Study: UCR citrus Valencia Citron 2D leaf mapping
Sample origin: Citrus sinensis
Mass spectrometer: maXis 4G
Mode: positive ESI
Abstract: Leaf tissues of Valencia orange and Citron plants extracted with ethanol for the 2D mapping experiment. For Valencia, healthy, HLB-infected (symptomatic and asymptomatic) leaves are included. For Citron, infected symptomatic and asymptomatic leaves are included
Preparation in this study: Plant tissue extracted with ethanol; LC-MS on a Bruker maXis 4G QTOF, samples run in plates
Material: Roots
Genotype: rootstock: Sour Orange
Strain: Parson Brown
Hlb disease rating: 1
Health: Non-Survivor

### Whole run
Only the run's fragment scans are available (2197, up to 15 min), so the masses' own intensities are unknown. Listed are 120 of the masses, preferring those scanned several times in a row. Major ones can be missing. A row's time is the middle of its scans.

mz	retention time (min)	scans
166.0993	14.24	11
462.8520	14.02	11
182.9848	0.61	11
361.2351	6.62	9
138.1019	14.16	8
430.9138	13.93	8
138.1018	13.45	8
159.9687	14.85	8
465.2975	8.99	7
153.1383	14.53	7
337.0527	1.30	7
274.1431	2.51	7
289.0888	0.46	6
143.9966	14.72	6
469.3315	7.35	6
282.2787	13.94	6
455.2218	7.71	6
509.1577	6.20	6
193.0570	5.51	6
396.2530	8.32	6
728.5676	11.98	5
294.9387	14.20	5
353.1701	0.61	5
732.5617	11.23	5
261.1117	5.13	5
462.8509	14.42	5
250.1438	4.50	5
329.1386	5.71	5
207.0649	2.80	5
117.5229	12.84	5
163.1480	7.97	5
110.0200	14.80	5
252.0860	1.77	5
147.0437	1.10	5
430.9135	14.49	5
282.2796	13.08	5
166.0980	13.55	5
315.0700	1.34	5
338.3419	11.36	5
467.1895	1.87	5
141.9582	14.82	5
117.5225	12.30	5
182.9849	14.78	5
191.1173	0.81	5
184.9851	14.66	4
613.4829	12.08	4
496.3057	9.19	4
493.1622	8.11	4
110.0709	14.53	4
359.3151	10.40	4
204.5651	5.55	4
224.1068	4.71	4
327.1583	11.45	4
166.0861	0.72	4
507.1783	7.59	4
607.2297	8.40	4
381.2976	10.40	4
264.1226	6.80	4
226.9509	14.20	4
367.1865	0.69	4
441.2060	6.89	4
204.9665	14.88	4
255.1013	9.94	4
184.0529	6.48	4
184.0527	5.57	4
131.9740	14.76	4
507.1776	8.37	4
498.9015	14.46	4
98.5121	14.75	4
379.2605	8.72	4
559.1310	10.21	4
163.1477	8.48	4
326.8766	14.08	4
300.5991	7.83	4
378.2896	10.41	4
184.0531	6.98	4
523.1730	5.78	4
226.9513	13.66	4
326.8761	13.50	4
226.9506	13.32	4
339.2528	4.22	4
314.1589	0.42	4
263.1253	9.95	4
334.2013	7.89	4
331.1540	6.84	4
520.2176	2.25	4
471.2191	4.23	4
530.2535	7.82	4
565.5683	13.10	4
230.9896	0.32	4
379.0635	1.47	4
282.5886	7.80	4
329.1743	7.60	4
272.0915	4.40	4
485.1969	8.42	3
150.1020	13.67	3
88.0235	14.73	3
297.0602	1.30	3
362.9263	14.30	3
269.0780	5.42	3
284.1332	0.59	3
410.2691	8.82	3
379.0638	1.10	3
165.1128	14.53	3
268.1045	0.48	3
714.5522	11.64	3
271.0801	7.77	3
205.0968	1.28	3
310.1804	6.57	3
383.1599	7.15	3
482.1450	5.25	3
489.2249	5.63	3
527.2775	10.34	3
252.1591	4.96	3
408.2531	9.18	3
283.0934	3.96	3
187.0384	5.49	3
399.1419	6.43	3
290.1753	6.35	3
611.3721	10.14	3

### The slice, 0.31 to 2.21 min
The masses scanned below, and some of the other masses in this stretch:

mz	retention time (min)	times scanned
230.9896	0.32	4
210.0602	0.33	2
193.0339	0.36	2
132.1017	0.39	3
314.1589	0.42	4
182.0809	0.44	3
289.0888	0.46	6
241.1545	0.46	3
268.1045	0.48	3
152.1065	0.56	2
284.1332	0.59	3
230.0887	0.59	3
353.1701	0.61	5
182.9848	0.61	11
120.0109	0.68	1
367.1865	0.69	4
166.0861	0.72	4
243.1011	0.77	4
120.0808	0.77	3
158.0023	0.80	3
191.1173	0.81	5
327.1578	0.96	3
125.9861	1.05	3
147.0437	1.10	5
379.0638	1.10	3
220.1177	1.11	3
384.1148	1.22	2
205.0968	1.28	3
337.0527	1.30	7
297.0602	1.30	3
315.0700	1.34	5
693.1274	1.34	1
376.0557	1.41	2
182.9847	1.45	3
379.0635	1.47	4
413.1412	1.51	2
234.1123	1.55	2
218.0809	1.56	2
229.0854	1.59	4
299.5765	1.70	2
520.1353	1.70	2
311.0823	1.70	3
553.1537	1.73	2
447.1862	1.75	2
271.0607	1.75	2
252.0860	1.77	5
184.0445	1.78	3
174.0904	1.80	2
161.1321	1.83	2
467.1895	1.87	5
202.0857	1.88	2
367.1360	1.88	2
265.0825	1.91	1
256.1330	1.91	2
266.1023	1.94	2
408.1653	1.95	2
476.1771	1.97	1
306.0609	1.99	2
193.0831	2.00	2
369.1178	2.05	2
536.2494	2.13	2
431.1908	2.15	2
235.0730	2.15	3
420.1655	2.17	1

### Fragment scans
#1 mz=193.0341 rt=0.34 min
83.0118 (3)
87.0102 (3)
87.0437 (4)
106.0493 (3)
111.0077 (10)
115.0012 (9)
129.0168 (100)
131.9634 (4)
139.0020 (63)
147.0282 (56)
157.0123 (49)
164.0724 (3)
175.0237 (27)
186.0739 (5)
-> [M+H]+, C6H8O7, O=C(O)CC(O)(CC(=O)O)C(=O)O, Citric acid [level 2]. Belongs to Carboxylic acids and derivatives.
Peak assignments: 111.0077 C5H3O3+ | 129.0168 C5H5O4+ (loss of CH2O2 + H2O) | 147.0282 C5H7O5+ (loss of CH2O2) | 157.0123 C6H5O5+ (loss of 2 H2O) | 175.0237 C6H7O6+ (loss of H2O)

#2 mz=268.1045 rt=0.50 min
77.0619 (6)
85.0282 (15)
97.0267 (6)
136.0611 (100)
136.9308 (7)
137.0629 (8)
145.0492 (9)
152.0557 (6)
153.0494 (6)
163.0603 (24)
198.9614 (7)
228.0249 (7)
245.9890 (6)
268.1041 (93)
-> Likely formula C10H13N5O4 ([M+H]+, ion C10H14N5O4+). (p = 0.90). Likely class: Purine nucleosides.
Peak assignments: 85.0282 C4H5O2+ | 136.0611 C5H6N5+ | 152.0557 C5H6N5O+ | 163.0603 C7H7N4O+ | 268.1041 C10H14N5O4+ (precursor)
Possible structures for C10H13N5O4 [M+H]+ (probability): Adenosine, Nc1ncnc2c1ncn2C1OC(CO)C(O)C1O: 0.18 | 2-(hydroxymethyl)-5-(2-imino-1H-purin-9-yl)oxolane-3,4-diol, N=c1nc2c(c[nH]1)ncn2C1OC(CO)C(O)C1O: 0.05 | 2-(6-aminopurin-9-yl)-5-(hydroxymethyl)oxolane-2,4-diol, Nc1ncnc2c1ncn2C1(O)CC(O)C(CO)O1: 0.05 | something else: 0.72

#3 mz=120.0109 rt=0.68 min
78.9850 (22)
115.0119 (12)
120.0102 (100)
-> Ion formula C3H6NO2S+; adduct and structure open. (p = 0.99).
Peak assignments: 78.9850 CH3O2S+ (loss of C2H3N) | 120.0102 C3H6NO2S+ (precursor)

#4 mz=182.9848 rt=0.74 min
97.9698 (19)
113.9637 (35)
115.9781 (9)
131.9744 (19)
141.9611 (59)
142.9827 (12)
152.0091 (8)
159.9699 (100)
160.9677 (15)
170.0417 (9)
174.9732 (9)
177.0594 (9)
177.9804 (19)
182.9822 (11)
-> Likely inorganic or metal-containing ion. (p = 0.80)

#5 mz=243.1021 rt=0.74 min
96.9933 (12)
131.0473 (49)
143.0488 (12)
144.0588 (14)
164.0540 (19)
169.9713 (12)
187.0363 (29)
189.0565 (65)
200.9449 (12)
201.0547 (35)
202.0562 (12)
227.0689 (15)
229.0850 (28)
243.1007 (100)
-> Ion formula C15H15O3+; adduct and structure open.

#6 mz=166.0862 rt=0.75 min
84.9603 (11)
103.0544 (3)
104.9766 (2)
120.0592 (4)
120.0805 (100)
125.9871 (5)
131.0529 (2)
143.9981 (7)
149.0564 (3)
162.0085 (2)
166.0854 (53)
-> Phenylalanine, NC(Cc1ccccc1)C(=O)O; C9H11NO2, [M+H]+. No standard was run. (p = 0.92). Likely class: Carboxylic acids and derivatives. This scan alone may not settle the call.
Peak assignments: 120.0805 C8H10N+ phenylalanine immonium | 166.0854 C9H12NO2+ (precursor)
Possible structures for C9H11NO2 [M+H]+ (probability): Phenylalanine, NC(Cc1ccccc1)C(=O)O: 0.92 | something else: 0.08

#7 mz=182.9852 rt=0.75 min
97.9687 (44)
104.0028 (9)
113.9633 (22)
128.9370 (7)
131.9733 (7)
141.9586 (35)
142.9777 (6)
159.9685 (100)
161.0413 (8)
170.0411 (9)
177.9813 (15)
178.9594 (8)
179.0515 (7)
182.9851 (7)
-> Likely inorganic or metal-containing ion. (p = 0.80)

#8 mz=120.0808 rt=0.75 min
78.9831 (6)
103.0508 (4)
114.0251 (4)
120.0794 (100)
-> Tentative composition C8H10N+. Possibly formed in the source.

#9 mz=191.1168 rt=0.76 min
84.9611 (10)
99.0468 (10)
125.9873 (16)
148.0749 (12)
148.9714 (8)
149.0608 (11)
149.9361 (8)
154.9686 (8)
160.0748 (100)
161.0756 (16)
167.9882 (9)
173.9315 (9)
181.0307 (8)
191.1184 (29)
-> Likely formula C11H14N2O ([M+H]+, ion C11H15N2O+). (p = 0.92). Likely class: Indoles and derivatives. This scan alone may not settle the call.
Peak assignments: 148.0749 C9H10NO+ (loss of C2H5N) | 160.0748 C10H10NO+ (loss of CH5N) | 191.1184 C11H15N2O+ (precursor)
Possible structures for C11H14N2O [M+H]+ (probability): N-Methylserotonin, CNCCc1c[nH]c2ccc(O)cc12: 0.22 | Norpsilocin, CNCCc1c[nH]c2cccc(O)c12: 0.06 | alline, CN1CCC2(O)c3ccccc3NC12: 0.04 | something else: 0.68

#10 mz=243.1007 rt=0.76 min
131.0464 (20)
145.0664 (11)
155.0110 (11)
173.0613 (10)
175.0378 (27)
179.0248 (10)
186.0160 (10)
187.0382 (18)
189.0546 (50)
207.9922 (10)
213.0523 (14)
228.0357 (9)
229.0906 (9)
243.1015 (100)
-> Tentative composition C15H15O3+.

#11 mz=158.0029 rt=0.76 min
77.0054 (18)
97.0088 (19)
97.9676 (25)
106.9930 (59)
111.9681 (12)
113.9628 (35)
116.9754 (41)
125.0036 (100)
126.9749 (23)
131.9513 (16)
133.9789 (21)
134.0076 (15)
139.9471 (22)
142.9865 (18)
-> Likely inorganic or metal-containing ion. This scan alone may not settle the call. (p = 0.78)

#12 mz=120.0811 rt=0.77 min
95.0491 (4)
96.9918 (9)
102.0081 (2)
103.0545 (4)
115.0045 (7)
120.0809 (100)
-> Tentative composition C8H10N+.

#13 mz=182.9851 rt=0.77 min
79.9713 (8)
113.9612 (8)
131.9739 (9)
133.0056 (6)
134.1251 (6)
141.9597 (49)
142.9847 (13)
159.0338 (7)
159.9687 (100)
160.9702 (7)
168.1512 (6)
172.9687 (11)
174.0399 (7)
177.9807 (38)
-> Likely inorganic or metal-containing ion. (p = 0.80)

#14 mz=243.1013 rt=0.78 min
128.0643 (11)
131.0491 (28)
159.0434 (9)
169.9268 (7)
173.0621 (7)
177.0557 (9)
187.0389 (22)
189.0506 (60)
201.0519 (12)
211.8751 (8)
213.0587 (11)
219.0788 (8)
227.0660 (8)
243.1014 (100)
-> Ion formula C15H15O3+; adduct and structure open.

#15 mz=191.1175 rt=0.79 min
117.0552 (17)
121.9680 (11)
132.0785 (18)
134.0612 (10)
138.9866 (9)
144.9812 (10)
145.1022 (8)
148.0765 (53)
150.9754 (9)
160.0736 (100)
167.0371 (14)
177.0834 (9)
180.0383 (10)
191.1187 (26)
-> Ion formula C11H15N2O+; adduct and structure open. This scan alone may not settle the call. Some main peaks are unassigned, so the spectrum may be mixed.

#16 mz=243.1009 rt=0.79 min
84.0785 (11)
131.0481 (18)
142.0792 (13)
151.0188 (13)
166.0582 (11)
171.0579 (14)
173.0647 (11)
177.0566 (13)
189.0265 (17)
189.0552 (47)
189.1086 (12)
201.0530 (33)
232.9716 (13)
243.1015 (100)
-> [M+H-H2O]+ of C15H16O4; a weak lead is Auraptenol, C=C(C)C(O)Cc1c(OC)ccc2ccc(=O)oc12 or something close to it.

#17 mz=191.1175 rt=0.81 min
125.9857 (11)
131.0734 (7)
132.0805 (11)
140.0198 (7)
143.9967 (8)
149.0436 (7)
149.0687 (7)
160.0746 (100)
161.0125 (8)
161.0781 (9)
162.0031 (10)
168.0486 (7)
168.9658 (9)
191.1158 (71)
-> Likely formula C11H14N2O ([M+H]+, ion C11H15N2O+). (p = 0.87). Likely class: Indoles and derivatives.
Peak assignments: 132.0805 C9H10N+ (loss of C2H5NO) | 160.0746 C10H10NO+ (loss of CH5N) | 191.1158 C11H15N2O+ (precursor)
Possible structures for C11H14N2O [M+H]+ (probability): N-Methylserotonin, CNCCc1c[nH]c2ccc(O)cc12: 0.32 | Norpsilocin, CNCCc1c[nH]c2cccc(O)c12: 0.17 | Cc1cc(C2=CC3CCC2N3C)on1: 0.03 | something else: 0.48

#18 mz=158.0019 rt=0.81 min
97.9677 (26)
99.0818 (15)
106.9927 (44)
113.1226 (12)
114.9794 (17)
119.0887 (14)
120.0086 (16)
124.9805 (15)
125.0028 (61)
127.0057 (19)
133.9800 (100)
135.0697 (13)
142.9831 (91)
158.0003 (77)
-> Likely inorganic or metal-containing ion. (p = 0.80)

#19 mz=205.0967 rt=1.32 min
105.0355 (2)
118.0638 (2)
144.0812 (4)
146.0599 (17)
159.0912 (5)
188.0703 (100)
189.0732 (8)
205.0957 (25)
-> [M+H]+ of Tryptophan (C11H12N2O2); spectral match. OC(=O)C(N)Cc1c[nH]c2ccccc12 Ambiguous: O=C(O)CNCc1c[nH]c2ccccc12 fits too.
Peak assignments: 118.0638 C8H8N+ (loss of C3H5NO2) | 144.0812 C10H10N+ (loss of CH3NO2) | 146.0599 C9H8NO+ (loss of C2H5NO) | 159.0912 C10H11N2+ (loss of CH2O2) | 188.0703 C11H10NO2+ (loss of NH3) | 205.0957 C11H13N2O2+ (precursor)

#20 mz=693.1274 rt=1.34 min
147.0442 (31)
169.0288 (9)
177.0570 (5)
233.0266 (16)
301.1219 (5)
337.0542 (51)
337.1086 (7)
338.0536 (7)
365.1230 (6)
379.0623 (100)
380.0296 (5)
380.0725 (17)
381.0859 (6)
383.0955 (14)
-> Tentative formulas, best first: C34H29O14S+ 0.17. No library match.

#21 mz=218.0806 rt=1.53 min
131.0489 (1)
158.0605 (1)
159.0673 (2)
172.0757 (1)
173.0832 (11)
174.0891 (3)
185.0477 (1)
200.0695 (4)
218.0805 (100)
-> Ion formula C12H12NO3+; adduct and structure open. (p = 1.00). Likely class: Quinolines and derivatives.
Peak assignments: 131.0489 C9H7O+ (loss of C3H5NO2) | 158.0605 C10H8NO+ (loss of C2H4O2) | 172.0757 C11H10NO+ (loss of CH2O2) | 200.0695 C12H10NO2+ (loss of H2O) | 218.0805 C12H12NO3+ (precursor)

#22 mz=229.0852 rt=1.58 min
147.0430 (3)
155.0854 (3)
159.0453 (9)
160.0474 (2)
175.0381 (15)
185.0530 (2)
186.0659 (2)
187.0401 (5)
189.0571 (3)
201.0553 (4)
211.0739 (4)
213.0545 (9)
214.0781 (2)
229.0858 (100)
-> Ion formula C14H13O3+; adduct and structure open. (p = 1.00).
Peak assignments: 147.0430 C9H7O2+ (loss of C5H6O) | 155.0854 C12H11+ (loss of C2H2O3) | 159.0453 C10H7O2+ (loss of C4H6O) | 175.0381 C10H7O3+ (loss of C4H6) | 187.0401 C11H7O3+ (loss of C3H6) | 201.0553 C12H9O3+ (loss of C2H4) | 211.0739 C14H11O2+ (loss of H2O) | 213.0545 C13H9O3+ (loss of CH4) | 229.0858 C14H13O3+ (precursor)

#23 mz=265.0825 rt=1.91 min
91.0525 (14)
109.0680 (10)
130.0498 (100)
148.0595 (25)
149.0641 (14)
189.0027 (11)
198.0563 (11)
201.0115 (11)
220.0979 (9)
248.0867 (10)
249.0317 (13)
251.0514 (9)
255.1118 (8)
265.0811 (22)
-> Tentative composition C15H14NaO3+. This ion alone may not settle the call. Some main peaks are unassigned, so the spectrum may be mixed.

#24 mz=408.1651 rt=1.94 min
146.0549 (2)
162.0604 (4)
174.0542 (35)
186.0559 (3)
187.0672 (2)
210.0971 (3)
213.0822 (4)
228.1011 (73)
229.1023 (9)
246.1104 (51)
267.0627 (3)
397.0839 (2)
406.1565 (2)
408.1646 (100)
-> Likely formula C20H25NO8 ([M+H]+, ion C20H26NO8+). (p = 0.92).
Peak assignments: 174.0542 C10H8NO2+ | 228.1011 C14H14NO2+ | 246.1104 C14H16NO3+ | 408.1646 C20H26NO8+ (precursor)

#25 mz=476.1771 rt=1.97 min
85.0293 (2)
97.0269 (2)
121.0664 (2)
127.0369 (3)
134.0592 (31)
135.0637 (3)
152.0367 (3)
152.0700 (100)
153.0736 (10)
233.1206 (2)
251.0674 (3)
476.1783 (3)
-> Ion formula C20H30NO12+; adduct and structure open. (p = 1.00).
Peak assignments: 134.0592 C8H8NO+ | 152.0700 C8H10NO2+ | 476.1783 C20H30NO12+ (precursor)

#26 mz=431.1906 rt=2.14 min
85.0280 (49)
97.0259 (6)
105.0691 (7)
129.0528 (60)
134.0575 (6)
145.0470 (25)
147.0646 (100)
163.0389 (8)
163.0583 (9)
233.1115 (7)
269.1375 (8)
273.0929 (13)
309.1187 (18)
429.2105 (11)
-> Ion formula C20H31O10+; adduct and structure open. This ion alone may not settle the call. (p = 0.97).
Peak assignments: 85.0280 C4H5O2+ | 105.0691 C8H9+ | 147.0646 C6H11O4+ | 163.0389 C9H7O3+ | 163.0583 C6H11O5+ | 269.1375 C14H21O5+ | 309.1187 C12H21O9+

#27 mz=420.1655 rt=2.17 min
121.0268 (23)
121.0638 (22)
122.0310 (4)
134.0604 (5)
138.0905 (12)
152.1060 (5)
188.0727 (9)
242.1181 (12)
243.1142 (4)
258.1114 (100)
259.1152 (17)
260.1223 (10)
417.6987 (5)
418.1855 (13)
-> Likely formula C21H25NO8 ([M+H]+, ion C21H26NO8+). (p = 0.98). Likely class: Organooxygen compounds.
Peak assignments: 121.0268 C7H5O2+ | 121.0638 C8H9O+ | 134.0604 C8H8NO+ | 138.0905 C8H12NO+ | 152.1060 C9H14NO+ | 242.1181 C15H16NO2+ | 258.1114 C15H16NO3+
Possible structures for C21H25NO8 [M+H]+ (probability): O=C(NCCc1ccc(O)cc1)c1ccccc1OC1OC(CO)C(O)C(O)C1O (in silico): 0.14 | O=C(NCCc1ccc(OC2OC(CO)C(O)C(O)C2O)cc1)c1ccc(O)cc1 (in silico): 0.04 | O=C(NCCc1ccc(O)cc1)c1ccc(OC2OC(CO)C(O)C(O)C2O)cc1 (in silico): 0.03 | something else: 0.79

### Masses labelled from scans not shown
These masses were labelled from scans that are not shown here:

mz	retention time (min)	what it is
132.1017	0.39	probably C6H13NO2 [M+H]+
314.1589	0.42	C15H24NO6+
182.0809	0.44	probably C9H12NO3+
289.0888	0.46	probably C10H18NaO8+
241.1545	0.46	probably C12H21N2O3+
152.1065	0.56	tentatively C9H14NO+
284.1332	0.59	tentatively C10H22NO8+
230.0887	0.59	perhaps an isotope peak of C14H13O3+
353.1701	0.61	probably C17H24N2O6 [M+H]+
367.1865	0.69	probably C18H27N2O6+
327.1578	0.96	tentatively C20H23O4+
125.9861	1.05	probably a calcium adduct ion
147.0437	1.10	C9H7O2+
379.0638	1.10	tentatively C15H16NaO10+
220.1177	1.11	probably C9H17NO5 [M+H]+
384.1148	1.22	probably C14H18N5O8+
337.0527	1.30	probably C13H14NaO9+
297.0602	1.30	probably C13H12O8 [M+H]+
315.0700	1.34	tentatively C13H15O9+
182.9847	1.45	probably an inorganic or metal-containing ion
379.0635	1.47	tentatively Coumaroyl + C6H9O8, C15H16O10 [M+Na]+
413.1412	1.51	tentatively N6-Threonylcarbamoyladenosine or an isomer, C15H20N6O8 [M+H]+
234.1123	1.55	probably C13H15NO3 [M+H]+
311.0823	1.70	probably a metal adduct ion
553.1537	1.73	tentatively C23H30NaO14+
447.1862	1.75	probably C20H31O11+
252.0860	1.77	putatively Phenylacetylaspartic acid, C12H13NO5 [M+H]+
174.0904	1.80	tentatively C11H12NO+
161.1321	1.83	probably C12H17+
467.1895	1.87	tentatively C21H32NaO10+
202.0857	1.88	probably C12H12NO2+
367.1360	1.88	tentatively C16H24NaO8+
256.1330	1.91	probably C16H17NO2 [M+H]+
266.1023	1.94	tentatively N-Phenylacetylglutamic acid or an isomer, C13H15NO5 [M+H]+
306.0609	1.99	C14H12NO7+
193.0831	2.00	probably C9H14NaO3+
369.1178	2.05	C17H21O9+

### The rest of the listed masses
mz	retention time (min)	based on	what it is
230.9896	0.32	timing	probably [M+K]+ of the molecule that gives 193.0339 (putatively Citric acid)
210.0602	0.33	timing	probably [M+NH4]+ of the molecule that gives 193.0339 (putatively Citric acid)
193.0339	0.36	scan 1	putatively Citric acid, C6H8O7 [M+H]+
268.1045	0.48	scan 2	probably C10H13N5O4 [M+H]+
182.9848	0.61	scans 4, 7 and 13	probably an inorganic or metal-containing ion
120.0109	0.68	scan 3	C3H6NO2S+
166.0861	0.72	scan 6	likely Phenylalanine, C9H11NO2 [M+H]+
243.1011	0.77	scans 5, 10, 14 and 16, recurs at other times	tentatively Auraptenol or an isomer, C15H16O4 [M+H-H2O]+ (perhaps background, or a peak's tail)
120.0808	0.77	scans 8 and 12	tentatively C8H10N+
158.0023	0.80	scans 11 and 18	probably an inorganic or metal-containing ion
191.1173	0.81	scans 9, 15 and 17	probably C11H14N2O [M+H]+
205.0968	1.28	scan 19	putatively Tryptophan or an isomer, C11H12N2O2 [M+H]+
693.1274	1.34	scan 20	unknown
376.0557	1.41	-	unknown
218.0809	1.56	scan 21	C12H12NO3+
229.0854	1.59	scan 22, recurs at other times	C14H13O3+ (perhaps background, or a peak's tail)
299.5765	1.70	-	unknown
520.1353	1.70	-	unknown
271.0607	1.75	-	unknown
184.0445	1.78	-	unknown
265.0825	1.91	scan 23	tentatively C15H14NaO3+ (the spectrum may be mixed)
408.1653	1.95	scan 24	probably C20H25NO8 [M+H]+
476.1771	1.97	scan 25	C20H30NO12+
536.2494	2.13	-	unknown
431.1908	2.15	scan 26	probably C20H31O10+
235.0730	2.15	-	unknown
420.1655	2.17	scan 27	probably C21H25NO8 [M+H]+

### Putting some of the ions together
- At 0.36 min, 3 masses probably come from one molecule, putatively Citric acid (C6H8O7): 193.0339 [M+H]+, 210.0602 [M+NH4]+ and 230.9896 [M+K]+.